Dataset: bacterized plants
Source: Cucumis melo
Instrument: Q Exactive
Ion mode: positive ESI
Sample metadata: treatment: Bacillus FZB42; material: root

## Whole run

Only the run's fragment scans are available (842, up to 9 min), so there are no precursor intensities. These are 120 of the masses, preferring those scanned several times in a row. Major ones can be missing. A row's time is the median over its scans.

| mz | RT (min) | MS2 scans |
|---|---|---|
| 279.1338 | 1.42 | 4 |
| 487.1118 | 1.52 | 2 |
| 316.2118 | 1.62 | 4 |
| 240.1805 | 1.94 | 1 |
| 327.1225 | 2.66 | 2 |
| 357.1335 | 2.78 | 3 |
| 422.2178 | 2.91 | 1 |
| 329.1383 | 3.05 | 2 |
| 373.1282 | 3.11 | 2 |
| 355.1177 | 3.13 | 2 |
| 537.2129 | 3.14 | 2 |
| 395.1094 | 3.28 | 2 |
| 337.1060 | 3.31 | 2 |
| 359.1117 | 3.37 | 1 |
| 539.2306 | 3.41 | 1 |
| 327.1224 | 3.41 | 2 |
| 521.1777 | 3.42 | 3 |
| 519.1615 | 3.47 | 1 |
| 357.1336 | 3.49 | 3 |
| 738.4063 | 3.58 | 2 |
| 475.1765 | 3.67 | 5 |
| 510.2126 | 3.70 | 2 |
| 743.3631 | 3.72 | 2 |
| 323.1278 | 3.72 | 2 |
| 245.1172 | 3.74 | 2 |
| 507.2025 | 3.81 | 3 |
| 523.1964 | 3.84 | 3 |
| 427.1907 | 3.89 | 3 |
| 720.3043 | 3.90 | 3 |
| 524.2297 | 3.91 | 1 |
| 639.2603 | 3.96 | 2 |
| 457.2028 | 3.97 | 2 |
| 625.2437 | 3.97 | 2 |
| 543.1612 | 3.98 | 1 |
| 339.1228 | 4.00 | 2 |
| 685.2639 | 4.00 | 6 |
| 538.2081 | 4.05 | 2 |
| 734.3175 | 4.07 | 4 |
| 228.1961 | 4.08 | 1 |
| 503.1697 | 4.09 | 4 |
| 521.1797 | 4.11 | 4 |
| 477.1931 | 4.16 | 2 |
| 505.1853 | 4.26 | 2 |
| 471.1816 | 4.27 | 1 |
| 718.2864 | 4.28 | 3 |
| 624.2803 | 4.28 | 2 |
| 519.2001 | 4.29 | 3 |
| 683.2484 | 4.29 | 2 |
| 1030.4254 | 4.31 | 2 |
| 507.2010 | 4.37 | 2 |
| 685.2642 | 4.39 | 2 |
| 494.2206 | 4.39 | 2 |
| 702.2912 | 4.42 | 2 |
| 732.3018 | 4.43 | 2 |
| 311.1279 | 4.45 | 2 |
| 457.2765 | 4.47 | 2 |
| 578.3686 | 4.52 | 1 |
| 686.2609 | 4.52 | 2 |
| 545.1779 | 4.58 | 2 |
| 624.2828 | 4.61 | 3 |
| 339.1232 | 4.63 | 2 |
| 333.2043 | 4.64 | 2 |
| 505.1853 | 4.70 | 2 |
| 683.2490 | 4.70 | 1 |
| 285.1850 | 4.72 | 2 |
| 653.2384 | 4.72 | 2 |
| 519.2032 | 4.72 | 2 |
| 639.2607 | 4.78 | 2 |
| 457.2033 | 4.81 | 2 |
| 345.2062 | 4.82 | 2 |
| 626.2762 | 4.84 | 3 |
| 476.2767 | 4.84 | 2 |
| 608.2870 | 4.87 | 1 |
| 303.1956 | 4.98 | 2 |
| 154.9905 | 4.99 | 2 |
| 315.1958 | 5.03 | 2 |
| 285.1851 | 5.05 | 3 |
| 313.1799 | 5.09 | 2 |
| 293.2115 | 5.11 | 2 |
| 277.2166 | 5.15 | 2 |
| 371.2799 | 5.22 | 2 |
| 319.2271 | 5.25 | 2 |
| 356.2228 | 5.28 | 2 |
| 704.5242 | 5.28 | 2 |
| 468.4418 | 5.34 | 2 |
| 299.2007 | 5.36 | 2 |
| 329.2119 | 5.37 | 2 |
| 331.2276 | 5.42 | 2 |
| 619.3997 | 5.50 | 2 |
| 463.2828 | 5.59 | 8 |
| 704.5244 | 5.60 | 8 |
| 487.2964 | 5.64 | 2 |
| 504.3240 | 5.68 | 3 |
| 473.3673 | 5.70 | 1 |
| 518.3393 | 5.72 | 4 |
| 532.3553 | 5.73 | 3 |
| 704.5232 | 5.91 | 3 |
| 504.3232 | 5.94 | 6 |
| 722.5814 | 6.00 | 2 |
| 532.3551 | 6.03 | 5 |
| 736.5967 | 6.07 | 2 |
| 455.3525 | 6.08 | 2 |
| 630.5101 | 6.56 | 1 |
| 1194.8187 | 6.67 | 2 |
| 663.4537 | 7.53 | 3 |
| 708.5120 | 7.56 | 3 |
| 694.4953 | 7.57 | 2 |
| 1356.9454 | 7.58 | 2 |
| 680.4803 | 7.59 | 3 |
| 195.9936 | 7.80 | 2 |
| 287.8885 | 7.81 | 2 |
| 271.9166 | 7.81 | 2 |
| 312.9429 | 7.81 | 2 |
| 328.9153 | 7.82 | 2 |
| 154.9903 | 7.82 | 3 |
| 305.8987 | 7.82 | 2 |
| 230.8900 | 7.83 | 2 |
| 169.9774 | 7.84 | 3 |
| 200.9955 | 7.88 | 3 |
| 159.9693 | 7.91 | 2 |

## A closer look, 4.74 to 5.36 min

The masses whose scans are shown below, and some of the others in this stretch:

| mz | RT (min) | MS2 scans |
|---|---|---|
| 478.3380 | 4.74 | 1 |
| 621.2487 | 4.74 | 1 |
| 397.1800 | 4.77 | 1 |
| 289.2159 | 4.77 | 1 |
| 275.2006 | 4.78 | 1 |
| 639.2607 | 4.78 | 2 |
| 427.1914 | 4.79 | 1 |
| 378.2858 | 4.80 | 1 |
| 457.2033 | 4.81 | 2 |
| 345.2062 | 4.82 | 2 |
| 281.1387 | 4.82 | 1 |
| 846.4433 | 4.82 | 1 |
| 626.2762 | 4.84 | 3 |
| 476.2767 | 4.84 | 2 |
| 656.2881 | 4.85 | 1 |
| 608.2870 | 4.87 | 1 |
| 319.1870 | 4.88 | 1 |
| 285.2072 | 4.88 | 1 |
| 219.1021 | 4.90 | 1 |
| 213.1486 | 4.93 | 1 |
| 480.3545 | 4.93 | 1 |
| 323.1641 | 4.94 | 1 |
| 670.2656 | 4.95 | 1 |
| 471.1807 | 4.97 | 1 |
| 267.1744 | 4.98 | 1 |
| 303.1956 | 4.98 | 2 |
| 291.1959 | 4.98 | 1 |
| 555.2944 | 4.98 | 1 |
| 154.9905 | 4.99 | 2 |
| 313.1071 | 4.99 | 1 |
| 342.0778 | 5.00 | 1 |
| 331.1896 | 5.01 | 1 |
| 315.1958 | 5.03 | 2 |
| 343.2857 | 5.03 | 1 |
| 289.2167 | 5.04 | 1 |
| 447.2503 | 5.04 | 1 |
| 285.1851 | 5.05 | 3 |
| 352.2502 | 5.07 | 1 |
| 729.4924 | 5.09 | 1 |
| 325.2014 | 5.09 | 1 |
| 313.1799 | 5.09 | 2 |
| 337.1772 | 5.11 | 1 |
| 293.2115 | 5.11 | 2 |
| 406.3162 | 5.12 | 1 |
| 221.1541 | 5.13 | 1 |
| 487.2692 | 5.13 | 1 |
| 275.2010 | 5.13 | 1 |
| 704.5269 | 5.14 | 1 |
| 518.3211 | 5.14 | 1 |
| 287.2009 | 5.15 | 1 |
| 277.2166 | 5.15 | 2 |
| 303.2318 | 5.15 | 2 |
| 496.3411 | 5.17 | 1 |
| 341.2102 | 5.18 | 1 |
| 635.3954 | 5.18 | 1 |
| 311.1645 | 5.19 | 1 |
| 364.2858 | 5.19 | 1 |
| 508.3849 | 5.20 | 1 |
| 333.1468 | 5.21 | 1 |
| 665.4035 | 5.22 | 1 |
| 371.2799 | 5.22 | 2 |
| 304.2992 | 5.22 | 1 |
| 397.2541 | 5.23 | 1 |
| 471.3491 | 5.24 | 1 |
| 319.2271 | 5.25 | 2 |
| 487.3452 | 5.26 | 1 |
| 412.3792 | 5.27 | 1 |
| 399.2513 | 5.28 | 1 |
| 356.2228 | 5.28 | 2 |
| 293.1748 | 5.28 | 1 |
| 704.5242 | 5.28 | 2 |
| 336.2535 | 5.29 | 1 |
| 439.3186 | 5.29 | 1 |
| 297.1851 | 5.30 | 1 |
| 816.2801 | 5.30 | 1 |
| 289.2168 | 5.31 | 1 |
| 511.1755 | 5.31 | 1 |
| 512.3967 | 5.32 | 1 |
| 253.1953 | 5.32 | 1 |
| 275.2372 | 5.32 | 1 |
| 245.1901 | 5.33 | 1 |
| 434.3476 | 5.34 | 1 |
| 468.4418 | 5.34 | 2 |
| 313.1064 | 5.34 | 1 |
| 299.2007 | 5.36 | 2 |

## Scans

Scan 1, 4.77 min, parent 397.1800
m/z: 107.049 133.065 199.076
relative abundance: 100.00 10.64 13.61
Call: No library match. Tentative formulas, best first: C27H25O3+ 0.79. If C27H25O3+: peaks explained: 199.076 C13H11O2+, 133.065 C9H9O+, 107.049 C7H7O+.

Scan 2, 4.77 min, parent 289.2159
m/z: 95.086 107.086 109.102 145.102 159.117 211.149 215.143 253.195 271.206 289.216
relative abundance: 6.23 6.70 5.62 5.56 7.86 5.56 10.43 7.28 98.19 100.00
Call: Ion formula C19H29O2+; adduct and structure open. Estimated probability 1.00.
Fragment ions: 95.086 C7H11+; 107.086 C8H11+; 109.102 C8H13+; 145.102 C11H13+; 159.117 C12H15+; 211.149 C16H19+; 215.143 C15H19O+ loss of C4H10O; 253.195 C19H25+ loss of 2 H2O; 271.206 C19H27O+ loss of H2O; 289.216 precursor

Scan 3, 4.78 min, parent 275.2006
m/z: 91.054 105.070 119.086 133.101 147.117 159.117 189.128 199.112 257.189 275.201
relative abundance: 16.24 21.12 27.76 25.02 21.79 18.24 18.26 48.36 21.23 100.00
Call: Ion formula C18H27O2+; adduct and structure open. Estimated probability 1.00.
Fragment ions: 91.054 C7H7+; 105.070 C8H9+; 119.086 C9H11+; 133.101 C10H13+; 147.117 C11H15+; 159.117 C12H15+; 189.128 C13H17O+ loss of C5H10O; 257.189 C18H25O+ loss of H2O; 275.201 precursor

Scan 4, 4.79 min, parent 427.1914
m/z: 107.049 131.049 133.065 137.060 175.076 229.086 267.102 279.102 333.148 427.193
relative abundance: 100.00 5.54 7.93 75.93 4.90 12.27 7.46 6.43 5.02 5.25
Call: Best ion formula, uncertain: C28H27O4+. Estimated probability 0.62.
Fragment ions: 107.049 C7H7O+; 131.049 C9H7O+; 133.065 C9H9O+; 137.060 C8H9O2+; 175.076 C11H11O2+; 229.086 C14H13O3+; 267.102 C17H15O3+; 279.102 C18H15O3+; 333.148 C22H21O3+ loss of C6H6O; 427.193 precursor

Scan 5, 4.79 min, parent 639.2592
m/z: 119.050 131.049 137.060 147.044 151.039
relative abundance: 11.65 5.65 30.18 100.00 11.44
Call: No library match. Tentative formulas, best first: C38H39O9+ 0.65. The first would be C38H38O9 as [M+H]+. If C38H39O9+: assigned product ions: 151.039 C8H7O3+, 147.044 C9H7O2+, 137.060 C8H9O2+, 131.049 C9H7O+, 119.050 C8H7O+.

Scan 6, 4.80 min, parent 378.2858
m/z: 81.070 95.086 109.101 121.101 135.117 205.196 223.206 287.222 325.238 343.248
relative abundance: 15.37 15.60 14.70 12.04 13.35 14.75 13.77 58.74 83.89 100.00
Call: Tentatively the lipid MG 16:1;O2 (C19H36O6, [M+NH4]+). Estimated probability 0.56.
Fragment ions: 81.070 C6H9+; 95.086 C7H11+; 109.101 C8H13+; 121.101 C9H13+; 135.117 C10H15+; 205.196 C15H25+; 287.222 C16H31O4+ loss of C3H9NO2; 325.238 C19H33O4+ loss of 2 H2O + NH3; 343.248 C19H35O5+ loss of H2O + NH3

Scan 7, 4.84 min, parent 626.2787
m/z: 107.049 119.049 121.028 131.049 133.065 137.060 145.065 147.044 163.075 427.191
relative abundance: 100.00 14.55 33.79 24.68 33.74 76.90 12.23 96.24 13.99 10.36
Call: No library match. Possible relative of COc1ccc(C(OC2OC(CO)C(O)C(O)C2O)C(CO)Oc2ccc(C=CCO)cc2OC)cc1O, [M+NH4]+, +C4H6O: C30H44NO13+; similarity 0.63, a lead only. No formula scored well. By mass alone: 107.049 C7H7O+.

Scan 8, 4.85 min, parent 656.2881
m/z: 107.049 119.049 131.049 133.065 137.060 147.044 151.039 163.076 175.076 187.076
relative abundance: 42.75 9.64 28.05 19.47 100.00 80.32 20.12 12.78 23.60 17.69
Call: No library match. Tentative formulas, best first: C38H42NO9+ 0.12. By mass alone: 107.049 C7H7O+.

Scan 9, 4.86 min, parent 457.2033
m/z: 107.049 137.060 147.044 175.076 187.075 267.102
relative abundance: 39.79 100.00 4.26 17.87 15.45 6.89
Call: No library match. Tentative formulas, best first: C29H29O5+ 0.18. By mass alone: 107.049 C7H7O+.

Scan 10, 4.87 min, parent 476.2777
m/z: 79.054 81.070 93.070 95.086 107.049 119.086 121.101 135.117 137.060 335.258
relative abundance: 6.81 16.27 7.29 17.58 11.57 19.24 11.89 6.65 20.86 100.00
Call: Lipid: LPE 18:3 (C23H42NO7P, [M+H]+). The chain is known only by its carbons and double bonds.
Fragment ions: 79.054 C6H7+; 81.070 C6H9+; 93.070 C7H9+; 95.086 C7H11+; 107.049 C7H7O+; 119.086 C9H11+; 121.101 C9H13+; 135.117 C10H15+; 137.060 C8H9O2+; 335.258 C21H35O3+

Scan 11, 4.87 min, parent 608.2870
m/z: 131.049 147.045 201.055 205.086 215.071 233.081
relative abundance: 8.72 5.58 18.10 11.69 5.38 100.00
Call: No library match. Tentative formulas, best first: C34H42NO9+ 0.37.

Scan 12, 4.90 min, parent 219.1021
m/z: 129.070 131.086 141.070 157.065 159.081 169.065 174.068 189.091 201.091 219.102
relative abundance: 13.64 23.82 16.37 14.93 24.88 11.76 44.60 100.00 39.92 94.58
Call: Ion formula C13H15O3+; adduct and structure open. Estimated probability 1.00.
Fragment ions: 129.070 C10H9+ loss of C3H6O3; 131.086 C10H11+ loss of C3H4O3; 141.070 C11H9+ loss of C2H6O3; 157.065 C11H9O+ loss of C2H6O2; 159.081 C11H11O+ loss of C2H4O2; 169.065 C12H9O+; 174.068 C11H10O2+•; 189.091 C12H13O2+ loss of CH2O; 201.091 C13H13O2+ loss of H2O; 219.102 precursor

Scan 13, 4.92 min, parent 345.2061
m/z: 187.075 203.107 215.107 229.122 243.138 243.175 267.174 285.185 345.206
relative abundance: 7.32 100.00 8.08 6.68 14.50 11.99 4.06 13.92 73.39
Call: Likely formula C21H28O4 ([M+H]+, ion C21H29O4+). Estimated probability 0.98. Class: Prenol lipids.
Fragment ions: 187.075 C12H11O2+; 203.107 C13H15O2+; 215.107 C14H15O2+; 229.122 C15H17O2+; 243.138 C16H19O2+; 243.175 C17H23O+; 267.174 C19H23O+ loss of C2H6O3; 285.185 C19H25O2+ loss of C2H4O2; 345.206 precursor
Candidates for C21H28O4 [M+H]+, with the chance of each: COC(=O)C1(C)CCCC2(C)c3cc(O)c(C(C)C)cc3C(=O)CC12, p=13%; COC(=O)C1(C)CCCC2(C)c3cc(OC)c(C(C)=O)cc3CCC12, p=10%; COC(=O)C1(C)CCCC2(C)c3ccc(C(C)C)cc3OC(=O)CC12, p=5%; not listed, p=72%

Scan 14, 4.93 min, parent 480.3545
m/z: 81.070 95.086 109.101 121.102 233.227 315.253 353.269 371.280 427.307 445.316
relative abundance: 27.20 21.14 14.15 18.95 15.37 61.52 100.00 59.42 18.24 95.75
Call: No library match. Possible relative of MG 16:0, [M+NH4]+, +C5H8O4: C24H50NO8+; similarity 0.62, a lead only. Tentative formulas, best first: C24H50NO8+ 0.38. Mass differences fit H2O + NH3 to 445.316. By mass alone: 121.102 C9H13+, 109.101 C8H13+, 95.086 C7H11+, 81.070 C6H9+.

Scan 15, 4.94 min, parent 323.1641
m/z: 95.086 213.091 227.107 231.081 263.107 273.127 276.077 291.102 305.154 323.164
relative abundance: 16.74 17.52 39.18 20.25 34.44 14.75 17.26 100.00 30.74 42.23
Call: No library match. No formula scored well. Mass differences fit H2O to 305.154. By mass alone: 95.086 C7H11+.

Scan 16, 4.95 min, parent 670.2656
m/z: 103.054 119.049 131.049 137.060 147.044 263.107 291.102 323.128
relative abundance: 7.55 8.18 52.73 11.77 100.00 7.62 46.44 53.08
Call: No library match. Tentative formulas, best first: C38H40NO10+ 0.39; C26H44N3O17+ 0.11. By mass alone: 103.054 C8H7+.

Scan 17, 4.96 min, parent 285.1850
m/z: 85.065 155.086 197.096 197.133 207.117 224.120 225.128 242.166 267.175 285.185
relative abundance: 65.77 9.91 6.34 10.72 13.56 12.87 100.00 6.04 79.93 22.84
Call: Ion formula C19H25O2+; adduct and structure open. Estimated probability 1.00.
Fragment ions: 85.065 C5H9O+; 155.086 C12H11+; 197.096 C14H13O+ loss of C5H12O; 197.133 C15H17+ loss of C4H8O2; 207.117 C16H15+; 224.120 C16H16O+•; 225.128 C16H17O+ loss of C3H8O; 267.175 C19H23O+ loss of H2O; 285.185 precursor

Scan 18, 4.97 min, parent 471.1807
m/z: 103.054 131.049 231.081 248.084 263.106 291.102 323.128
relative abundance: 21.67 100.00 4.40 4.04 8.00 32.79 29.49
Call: Best ion formula, uncertain: C29H27O6+. Estimated probability 0.51.
Fragment ions: 103.054 C8H7+; 131.049 C9H7O+; 231.081 C17H11O+; 263.106 C18H15O2+; 291.102 C19H15O3+; 323.128 C20H19O4+

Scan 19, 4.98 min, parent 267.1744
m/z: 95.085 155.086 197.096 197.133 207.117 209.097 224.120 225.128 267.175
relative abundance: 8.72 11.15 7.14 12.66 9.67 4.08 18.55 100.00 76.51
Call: Ion formula C19H23O+; adduct and structure open. Estimated probability 1.00.
Fragment ions: 95.085 C7H11+; 155.086 C12H11+; 197.096 C14H13O+ loss of C5H10; 197.133 C15H17+ loss of C4H6O; 207.117 C16H15+ loss of C3H8O; 209.097 C15H13O+ loss of C4H10; 224.120 C16H16O+•; 225.128 C16H17O+ loss of C3H6; 267.175 precursor

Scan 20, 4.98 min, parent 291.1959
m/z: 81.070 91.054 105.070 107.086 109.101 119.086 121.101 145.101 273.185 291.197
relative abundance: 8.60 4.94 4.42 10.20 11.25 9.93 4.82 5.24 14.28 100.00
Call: Ion formula C18H27O3+; adduct and structure open. Estimated probability 1.00.
Fragment ions: 81.070 C6H9+; 91.054 C7H7+; 105.070 C8H9+; 107.086 C8H11+; 109.101 C8H13+; 119.086 C9H11+; 121.101 C9H13+; 145.101 C11H13+; 273.185 C18H25O2+ loss of H2O; 291.197 precursor

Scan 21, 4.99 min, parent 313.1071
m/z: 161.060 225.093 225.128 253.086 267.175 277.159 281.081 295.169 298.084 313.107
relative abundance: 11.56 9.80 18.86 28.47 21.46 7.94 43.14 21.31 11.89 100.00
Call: Ion formula C18H17O5+; adduct and structure open. Estimated probability 0.98.
Fragment ions: 161.060 C10H9O2+; 225.128 C16H17O+ loss of C2O4; 253.086 C16H13O3+ loss of C2H4O2; 281.081 C17H13O4+ loss of CH4O; 298.084 C17H14O5+•; 313.107 precursor
Candidates, with the chance of each: COc1cc(C2Oc3c(OC)cc(C(=O)O)cc3C2C)ccc1O as [M+H-H2O]+, p=8%; COc1cc(C=C2Cc3cc(OC)c(O)cc3C2=O)ccc1O as [M+H]+, p=3%; not listed, p=89%

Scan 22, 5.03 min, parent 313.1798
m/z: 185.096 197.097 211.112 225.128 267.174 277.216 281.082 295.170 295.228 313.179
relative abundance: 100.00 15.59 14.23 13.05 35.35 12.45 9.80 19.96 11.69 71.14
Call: Ion formula C20H25O3+; adduct and structure open. Estimated probability 1.00.
Fragment ions: 185.096 C13H13O+; 197.097 C14H13O+; 211.112 C15H15O+; 225.128 C16H17O+ loss of C4H8O2; 267.174 C19H23O+ loss of CH2O2; 295.170 C20H23O2+ loss of H2O; 313.179 precursor

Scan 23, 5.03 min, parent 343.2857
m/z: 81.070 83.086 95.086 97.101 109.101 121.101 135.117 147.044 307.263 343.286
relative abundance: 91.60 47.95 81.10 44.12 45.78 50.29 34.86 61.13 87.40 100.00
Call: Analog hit: Lactobacillic acid | CCCCCCC1CC1CCCCCCCCCC(=O)O | [M+H]+ | delta +46.0055 | +CH2O2. Ion C20H39O4+, neutral C20H38O4. The formula is firmer than the structure.
Fragment ions: 81.070 C6H9+; 83.086 C6H11+; 95.086 C7H11+; 97.101 C7H13+; 109.101 C8H13+; 121.101 C9H13+; 135.117 C10H15+; 307.263 C20H35O2+ loss of 2 H2O; 343.286 precursor

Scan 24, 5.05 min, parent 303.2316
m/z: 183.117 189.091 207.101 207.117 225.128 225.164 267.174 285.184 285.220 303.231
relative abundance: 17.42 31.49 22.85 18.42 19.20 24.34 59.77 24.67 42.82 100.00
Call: Ion formula C20H31O2+; adduct and structure open. Estimated probability 0.98.
Fragment ions: 189.091 C12H13O2+; 225.164 C17H21+; 285.220 C20H29O+ loss of H2O; 303.231 precursor

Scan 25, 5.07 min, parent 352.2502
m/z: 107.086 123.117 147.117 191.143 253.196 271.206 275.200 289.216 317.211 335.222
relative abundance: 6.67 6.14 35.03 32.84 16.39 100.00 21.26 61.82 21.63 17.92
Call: Likely formula C20H30O4 ([M+NH4]+, ion C20H34NO4+). Estimated probability 0.92.
Fragment ions: 107.086 C8H11+; 123.117 C9H15+; 147.117 C11H15+; 191.143 C13H19O+; 253.196 C19H25+; 271.206 C19H27O+; 275.200 C18H27O2+ loss of C2H7NO2; 289.216 C19H29O2+ loss of CH5NO2; 317.211 C20H29O3+ loss of H2O + NH3; 335.222 C20H31O4+ loss of NH3

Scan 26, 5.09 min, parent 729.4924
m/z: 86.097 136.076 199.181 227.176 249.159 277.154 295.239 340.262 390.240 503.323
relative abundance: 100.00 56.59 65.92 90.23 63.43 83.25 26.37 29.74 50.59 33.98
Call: Likely formula C39H64N6O7 ([M+H]+, ion C39H65N6O7+). Estimated probability 0.98. Class: Carboxylic acids and derivatives.
Fragment ions: 86.097 C5H12N+; 136.076 C8H10NO+; 199.181 C11H23N2O+; 227.176 C12H23N2O2+; 249.159 C14H21N2O2+; 277.154 C15H21N2O3+; 295.239 C17H31N2O2+; 390.240 C21H32N3O4+; 503.323 C27H43N4O5+

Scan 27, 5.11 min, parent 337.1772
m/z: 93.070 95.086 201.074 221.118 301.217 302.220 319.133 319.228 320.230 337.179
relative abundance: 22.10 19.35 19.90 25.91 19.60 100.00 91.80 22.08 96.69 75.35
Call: Best ion formula, uncertain: C20H26NaO3+. This ion alone may not settle the call.

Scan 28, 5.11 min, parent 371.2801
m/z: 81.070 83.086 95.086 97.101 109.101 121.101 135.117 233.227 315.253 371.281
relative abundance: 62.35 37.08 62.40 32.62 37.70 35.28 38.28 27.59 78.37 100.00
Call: Best ion formula, uncertain: C21H39O5+. This ion alone may not settle the call. Estimated probability 0.89.
Fragment ions: 81.070 C6H9+; 83.086 C6H11+; 95.086 C7H11+; 97.101 C7H13+; 109.101 C8H13+; 121.101 C9H13+; 135.117 C10H15+; 233.227 C17H29+; 315.253 C18H35O4+ loss of C3H4O; 371.281 precursor

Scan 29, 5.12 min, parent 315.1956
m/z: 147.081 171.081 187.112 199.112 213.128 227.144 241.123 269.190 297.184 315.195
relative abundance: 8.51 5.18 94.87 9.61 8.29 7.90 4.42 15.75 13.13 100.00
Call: Formula C20H26O3, ion [M+H]+. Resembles 1,4a-dimethyl-9-oxo-7-propan-2-yl-3,4,10,10a-tetrahydro-2H-phenanthrene-1-carboxylic acid (CC(C)c1ccc2c(c1)C(=O)CC1C(C)(C(=O)O)CCCC21C) but not peak for peak; possibly an isomer. Belongs to Lipids and lipid-like molecules / Prenol lipids.
Fragment ions: 147.081 C10H11O+; 171.081 C12H11O+; 187.112 C13H15O+; 199.112 C14H15O+; 213.128 C15H17O+; 227.144 C16H19O+ loss of C4H8O2; 269.190 C19H25O+ loss of CH2O2; 315.195 precursor

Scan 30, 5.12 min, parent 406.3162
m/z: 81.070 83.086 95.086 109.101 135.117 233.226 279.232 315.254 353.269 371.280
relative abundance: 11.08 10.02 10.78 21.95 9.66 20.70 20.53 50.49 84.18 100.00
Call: Tentatively the lipid MG 18:1;O2 (C21H40O6, [M+NH4]+). Estimated probability 0.82.
Fragment ions: 81.070 C6H9+; 83.086 C6H11+; 95.086 C7H11+; 109.101 C8H13+; 135.117 C10H15+; 279.232 C18H31O2+; 315.254 C18H35O4+ loss of C3H9NO2; 353.269 C21H37O4+ loss of 2 H2O + NH3; 371.280 C21H39O5+ loss of H2O + NH3

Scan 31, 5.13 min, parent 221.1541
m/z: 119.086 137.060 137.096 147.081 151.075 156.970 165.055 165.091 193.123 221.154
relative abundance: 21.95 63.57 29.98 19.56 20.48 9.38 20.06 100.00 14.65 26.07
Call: Ion formula C14H21O2+; adduct and structure open. Estimated probability 1.00.
Fragment ions: 119.086 C9H11+; 137.060 C8H9O2+ loss of C6H12; 137.096 C9H13O+ loss of C5H8O; 147.081 C10H11O+ loss of C4H10O; 151.075 C9H11O2+ loss of C5H10; 165.091 C10H13O2+ loss of C4H8; 193.123 C12H17O2+ loss of C2H4; 221.154 precursor

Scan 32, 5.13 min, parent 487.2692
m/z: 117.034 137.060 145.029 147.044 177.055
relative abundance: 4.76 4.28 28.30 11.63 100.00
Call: Ion formula C28H39O7+; adduct and structure open. Estimated probability 0.97.
Fragment ions: 117.034 C8H5O+; 137.060 C8H9O2+; 145.029 C9H5O2+; 147.044 C9H7O2+; 177.055 C10H9O3+

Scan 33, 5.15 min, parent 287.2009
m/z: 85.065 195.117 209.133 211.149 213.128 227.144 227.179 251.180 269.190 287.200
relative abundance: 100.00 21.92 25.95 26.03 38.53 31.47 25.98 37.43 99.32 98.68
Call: Likely formula C19H26O2 ([M+H]+, ion C19H27O2+). Estimated probability 0.85.
Fragment ions: 85.065 C5H9O+; 209.133 C16H17+; 211.149 C16H19+ loss of C3H8O2; 213.128 C15H17O+ loss of C4H10O; 227.144 C16H19O+ loss of C3H8O; 227.179 C17H23+ loss of C2H4O2; 251.180 C19H23+ loss of 2 H2O; 269.190 C19H25O+ loss of H2O; 287.200 precursor
Candidates for C19H26O2 [M+H]+, with the chance of each: 19-Nor-4-hydroxyabieta-8,11,13-trien-7-one, CC(C)c1ccc2c(c1)C(=O)CC1C(C)(O)CCCC21C, p=15%; not listed, p=85%

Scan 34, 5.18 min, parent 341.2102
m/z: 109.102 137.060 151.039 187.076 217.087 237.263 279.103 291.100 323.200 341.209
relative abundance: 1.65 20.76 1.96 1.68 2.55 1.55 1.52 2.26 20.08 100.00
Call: Ion formula C20H30NaO3+; adduct and structure open. This ion alone may not settle the call. Estimated probability 0.97.
Fragment ions: 109.102 C8H13+; 137.060 C8H9O2+; 151.039 C8H7O3+; 187.076 C12H11O2+; 323.200 C20H28NaO2+ loss of H2O; 341.209 precursor

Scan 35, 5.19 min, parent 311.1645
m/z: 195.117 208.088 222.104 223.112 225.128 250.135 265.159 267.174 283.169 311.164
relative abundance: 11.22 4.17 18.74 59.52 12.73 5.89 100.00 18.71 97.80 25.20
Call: Ion formula C20H23O3+; adduct and structure open. Estimated probability 0.97.
Fragment ions: 195.117 C15H15+; 222.104 C16H14O+•; 223.112 C16H15O+ loss of C4H8O2; 225.128 C16H17O+ loss of C4H6O2; 265.159 C19H21O+ loss of CH2O2; 267.174 C19H23O+ loss of CO2; 283.169 C19H23O2+ loss of CO; 311.164 precursor

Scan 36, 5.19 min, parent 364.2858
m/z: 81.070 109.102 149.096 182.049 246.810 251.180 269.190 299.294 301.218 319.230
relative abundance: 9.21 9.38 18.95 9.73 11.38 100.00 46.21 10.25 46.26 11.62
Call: Best ion formula, uncertain: C22H38NO3+. Estimated probability 0.79.
Fragment ions: 81.070 C6H9+; 109.102 C8H13+; 149.096 C10H13O+; 251.180 C19H23+; 269.190 C19H25O+

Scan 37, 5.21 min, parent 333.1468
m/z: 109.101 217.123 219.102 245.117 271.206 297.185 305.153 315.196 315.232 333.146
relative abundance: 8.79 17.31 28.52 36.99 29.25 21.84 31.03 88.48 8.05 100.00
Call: Ion formula C20H22NaO3+; adduct and structure open. This ion alone may not settle the call.

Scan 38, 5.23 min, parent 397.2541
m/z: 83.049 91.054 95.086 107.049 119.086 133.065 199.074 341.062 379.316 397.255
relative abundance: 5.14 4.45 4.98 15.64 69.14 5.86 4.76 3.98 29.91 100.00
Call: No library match. No formula scored well. By mass alone: 119.086 C9H11+, 107.049 C7H7O+, 95.086 C7H11+, 91.054 C7H7+, 83.049 C5H7O+.

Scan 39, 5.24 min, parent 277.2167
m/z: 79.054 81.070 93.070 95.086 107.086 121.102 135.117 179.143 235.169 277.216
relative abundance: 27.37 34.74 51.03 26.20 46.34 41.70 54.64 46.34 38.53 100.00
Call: Ion formula C18H29O2+; adduct and structure open. Possibly formed in the source. Estimated probability 1.00.
Fragment ions: 79.054 C6H7+; 81.070 C6H9+; 93.070 C7H9+; 95.086 C7H11+; 107.086 C8H11+; 121.102 C9H13+; 135.117 C10H15+; 179.143 C12H19O+ loss of C6H10O; 235.169 C15H23O2+ loss of C3H6; 277.216 precursor

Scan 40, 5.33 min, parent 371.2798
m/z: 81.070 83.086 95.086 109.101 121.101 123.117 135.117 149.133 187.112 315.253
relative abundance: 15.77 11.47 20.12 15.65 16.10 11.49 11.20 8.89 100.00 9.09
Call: Best ion formula, uncertain: C21H39O5+. Estimated probability 0.57.
Fragment ions: 81.070 C6H9+; 83.086 C6H11+; 95.086 C7H11+; 109.101 C8H13+; 121.101 C9H13+; 123.117 C9H15+; 135.117 C10H15+; 149.133 C11H17+; 187.112 C13H15O+; 315.253 C18H35O4+ loss of C3H4O

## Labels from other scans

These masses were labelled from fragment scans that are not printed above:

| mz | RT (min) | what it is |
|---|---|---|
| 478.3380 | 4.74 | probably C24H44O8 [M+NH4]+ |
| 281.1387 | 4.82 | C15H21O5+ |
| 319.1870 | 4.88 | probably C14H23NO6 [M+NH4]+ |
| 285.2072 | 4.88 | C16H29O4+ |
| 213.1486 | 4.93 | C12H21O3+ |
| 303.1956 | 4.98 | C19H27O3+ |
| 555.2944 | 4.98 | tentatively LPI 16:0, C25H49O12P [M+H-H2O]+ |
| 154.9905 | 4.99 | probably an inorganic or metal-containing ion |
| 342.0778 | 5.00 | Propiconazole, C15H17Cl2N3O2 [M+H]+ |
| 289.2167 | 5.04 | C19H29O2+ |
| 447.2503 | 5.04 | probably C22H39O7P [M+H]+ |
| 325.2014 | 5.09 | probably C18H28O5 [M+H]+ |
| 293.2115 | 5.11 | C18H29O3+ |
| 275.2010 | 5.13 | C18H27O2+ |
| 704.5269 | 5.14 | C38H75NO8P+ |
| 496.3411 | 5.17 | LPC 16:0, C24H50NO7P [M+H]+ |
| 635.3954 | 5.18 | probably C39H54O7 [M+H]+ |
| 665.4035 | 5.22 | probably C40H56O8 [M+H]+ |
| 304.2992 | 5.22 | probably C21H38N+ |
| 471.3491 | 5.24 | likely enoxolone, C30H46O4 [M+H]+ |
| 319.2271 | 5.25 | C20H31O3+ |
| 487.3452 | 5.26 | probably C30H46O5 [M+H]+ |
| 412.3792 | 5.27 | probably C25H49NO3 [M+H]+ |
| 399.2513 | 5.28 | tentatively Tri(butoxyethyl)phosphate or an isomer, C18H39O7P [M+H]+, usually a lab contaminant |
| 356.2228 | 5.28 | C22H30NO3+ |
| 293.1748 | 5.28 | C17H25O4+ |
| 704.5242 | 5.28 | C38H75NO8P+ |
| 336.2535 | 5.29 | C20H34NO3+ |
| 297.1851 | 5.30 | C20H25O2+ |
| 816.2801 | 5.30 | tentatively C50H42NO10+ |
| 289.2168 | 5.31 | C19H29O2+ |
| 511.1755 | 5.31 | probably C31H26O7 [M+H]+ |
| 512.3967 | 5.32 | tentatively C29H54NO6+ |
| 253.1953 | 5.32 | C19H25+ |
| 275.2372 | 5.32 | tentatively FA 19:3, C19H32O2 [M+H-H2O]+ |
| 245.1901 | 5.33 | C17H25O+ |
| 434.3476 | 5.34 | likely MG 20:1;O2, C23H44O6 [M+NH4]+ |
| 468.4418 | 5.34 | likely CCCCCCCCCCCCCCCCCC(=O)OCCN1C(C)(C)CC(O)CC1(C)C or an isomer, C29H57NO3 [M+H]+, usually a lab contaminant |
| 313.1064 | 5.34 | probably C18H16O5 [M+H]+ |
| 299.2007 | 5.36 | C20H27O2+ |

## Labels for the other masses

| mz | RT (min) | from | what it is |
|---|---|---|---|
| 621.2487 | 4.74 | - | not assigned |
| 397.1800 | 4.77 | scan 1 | not assigned |
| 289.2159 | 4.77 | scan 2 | C19H29O2+ |
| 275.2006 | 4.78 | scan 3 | C18H27O2+ |
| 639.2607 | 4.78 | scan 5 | not assigned |
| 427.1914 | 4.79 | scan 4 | tentatively C28H27O4+ |
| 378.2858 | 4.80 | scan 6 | tentatively MG 16:1;O2, C19H36O6 [M+NH4]+ |
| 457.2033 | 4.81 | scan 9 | not assigned |
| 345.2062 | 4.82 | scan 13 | probably C21H28O4 [M+H]+ |
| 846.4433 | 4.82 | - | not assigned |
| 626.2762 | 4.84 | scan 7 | not assigned |
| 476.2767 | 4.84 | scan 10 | LPE 18:3, C23H42NO7P [M+H]+ |
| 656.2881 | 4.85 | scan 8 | not assigned |
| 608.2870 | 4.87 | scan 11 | not assigned |
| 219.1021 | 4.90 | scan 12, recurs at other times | C13H15O3+ (perhaps background, or a peak's tail) |
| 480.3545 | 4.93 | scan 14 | not assigned |
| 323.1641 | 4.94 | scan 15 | not assigned |
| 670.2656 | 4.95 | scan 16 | not assigned |
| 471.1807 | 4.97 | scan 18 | tentatively C29H27O6+ |
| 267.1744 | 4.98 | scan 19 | C19H23O+ |
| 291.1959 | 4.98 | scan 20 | C18H27O3+ |
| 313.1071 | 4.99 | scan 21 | C18H17O5+ |
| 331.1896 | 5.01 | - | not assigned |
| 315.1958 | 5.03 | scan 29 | tentatively 1,4a-dimethyl-9-oxo-7-propan-2-yl-3,4,10,10a-tetrahydro-2H-phenanthrene-1-carboxylic acid or an isomer, C20H26O3 [M+H]+ |
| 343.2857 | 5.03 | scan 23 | probably C20H38O4 [M+H]+ |
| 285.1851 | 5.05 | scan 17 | C19H25O2+ |
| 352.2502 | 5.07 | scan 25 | probably C20H30O4 [M+NH4]+ |
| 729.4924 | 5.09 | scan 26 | probably C39H64N6O7 [M+H]+ |
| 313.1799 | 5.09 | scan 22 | C20H25O3+ |
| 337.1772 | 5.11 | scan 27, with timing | probably [M+Na]+ of the molecule that gives 315.1958 (C20H26O3) |
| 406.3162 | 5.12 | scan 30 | tentatively MG 18:1;O2, C21H40O6 [M+NH4]+ |
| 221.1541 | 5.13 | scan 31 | C14H21O2+ |
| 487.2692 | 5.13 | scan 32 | C28H39O7+ |
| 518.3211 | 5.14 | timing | probably [M+Na]+ of the molecule that gives 496.3411 (LPC 16:0) |
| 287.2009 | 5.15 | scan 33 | probably C19H26O2 [M+H]+ |
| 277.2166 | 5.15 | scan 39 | C18H29O2+ |
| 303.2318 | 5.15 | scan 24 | C20H31O2+ |
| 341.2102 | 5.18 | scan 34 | probably C20H30NaO3+ |
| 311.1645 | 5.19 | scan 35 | C20H23O3+ |
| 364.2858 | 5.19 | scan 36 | tentatively C22H38NO3+ |
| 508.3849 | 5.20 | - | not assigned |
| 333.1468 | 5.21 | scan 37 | probably C20H22NaO3+ |
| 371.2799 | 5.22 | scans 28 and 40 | tentatively C21H39O5+ |
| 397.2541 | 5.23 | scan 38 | not assigned |
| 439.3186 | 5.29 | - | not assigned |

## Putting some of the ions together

- At 5.03 min, 2 masses probably come from one molecule, tentatively 1,4a-dimethyl-9-oxo-7-propan-2-yl-3,4,10,10a-tetrahydro-2H-phenanthrene-1-carboxylic acid or an isomer (C20H26O3): 315.1958 [M+H]+ and 337.1772 [M+Na]+.
- At 5.17 min, 2 masses probably come from one molecule, LPC 16:0 (C24H50NO7P): 496.3411 [M+H]+ and 518.3211 [M+Na]+.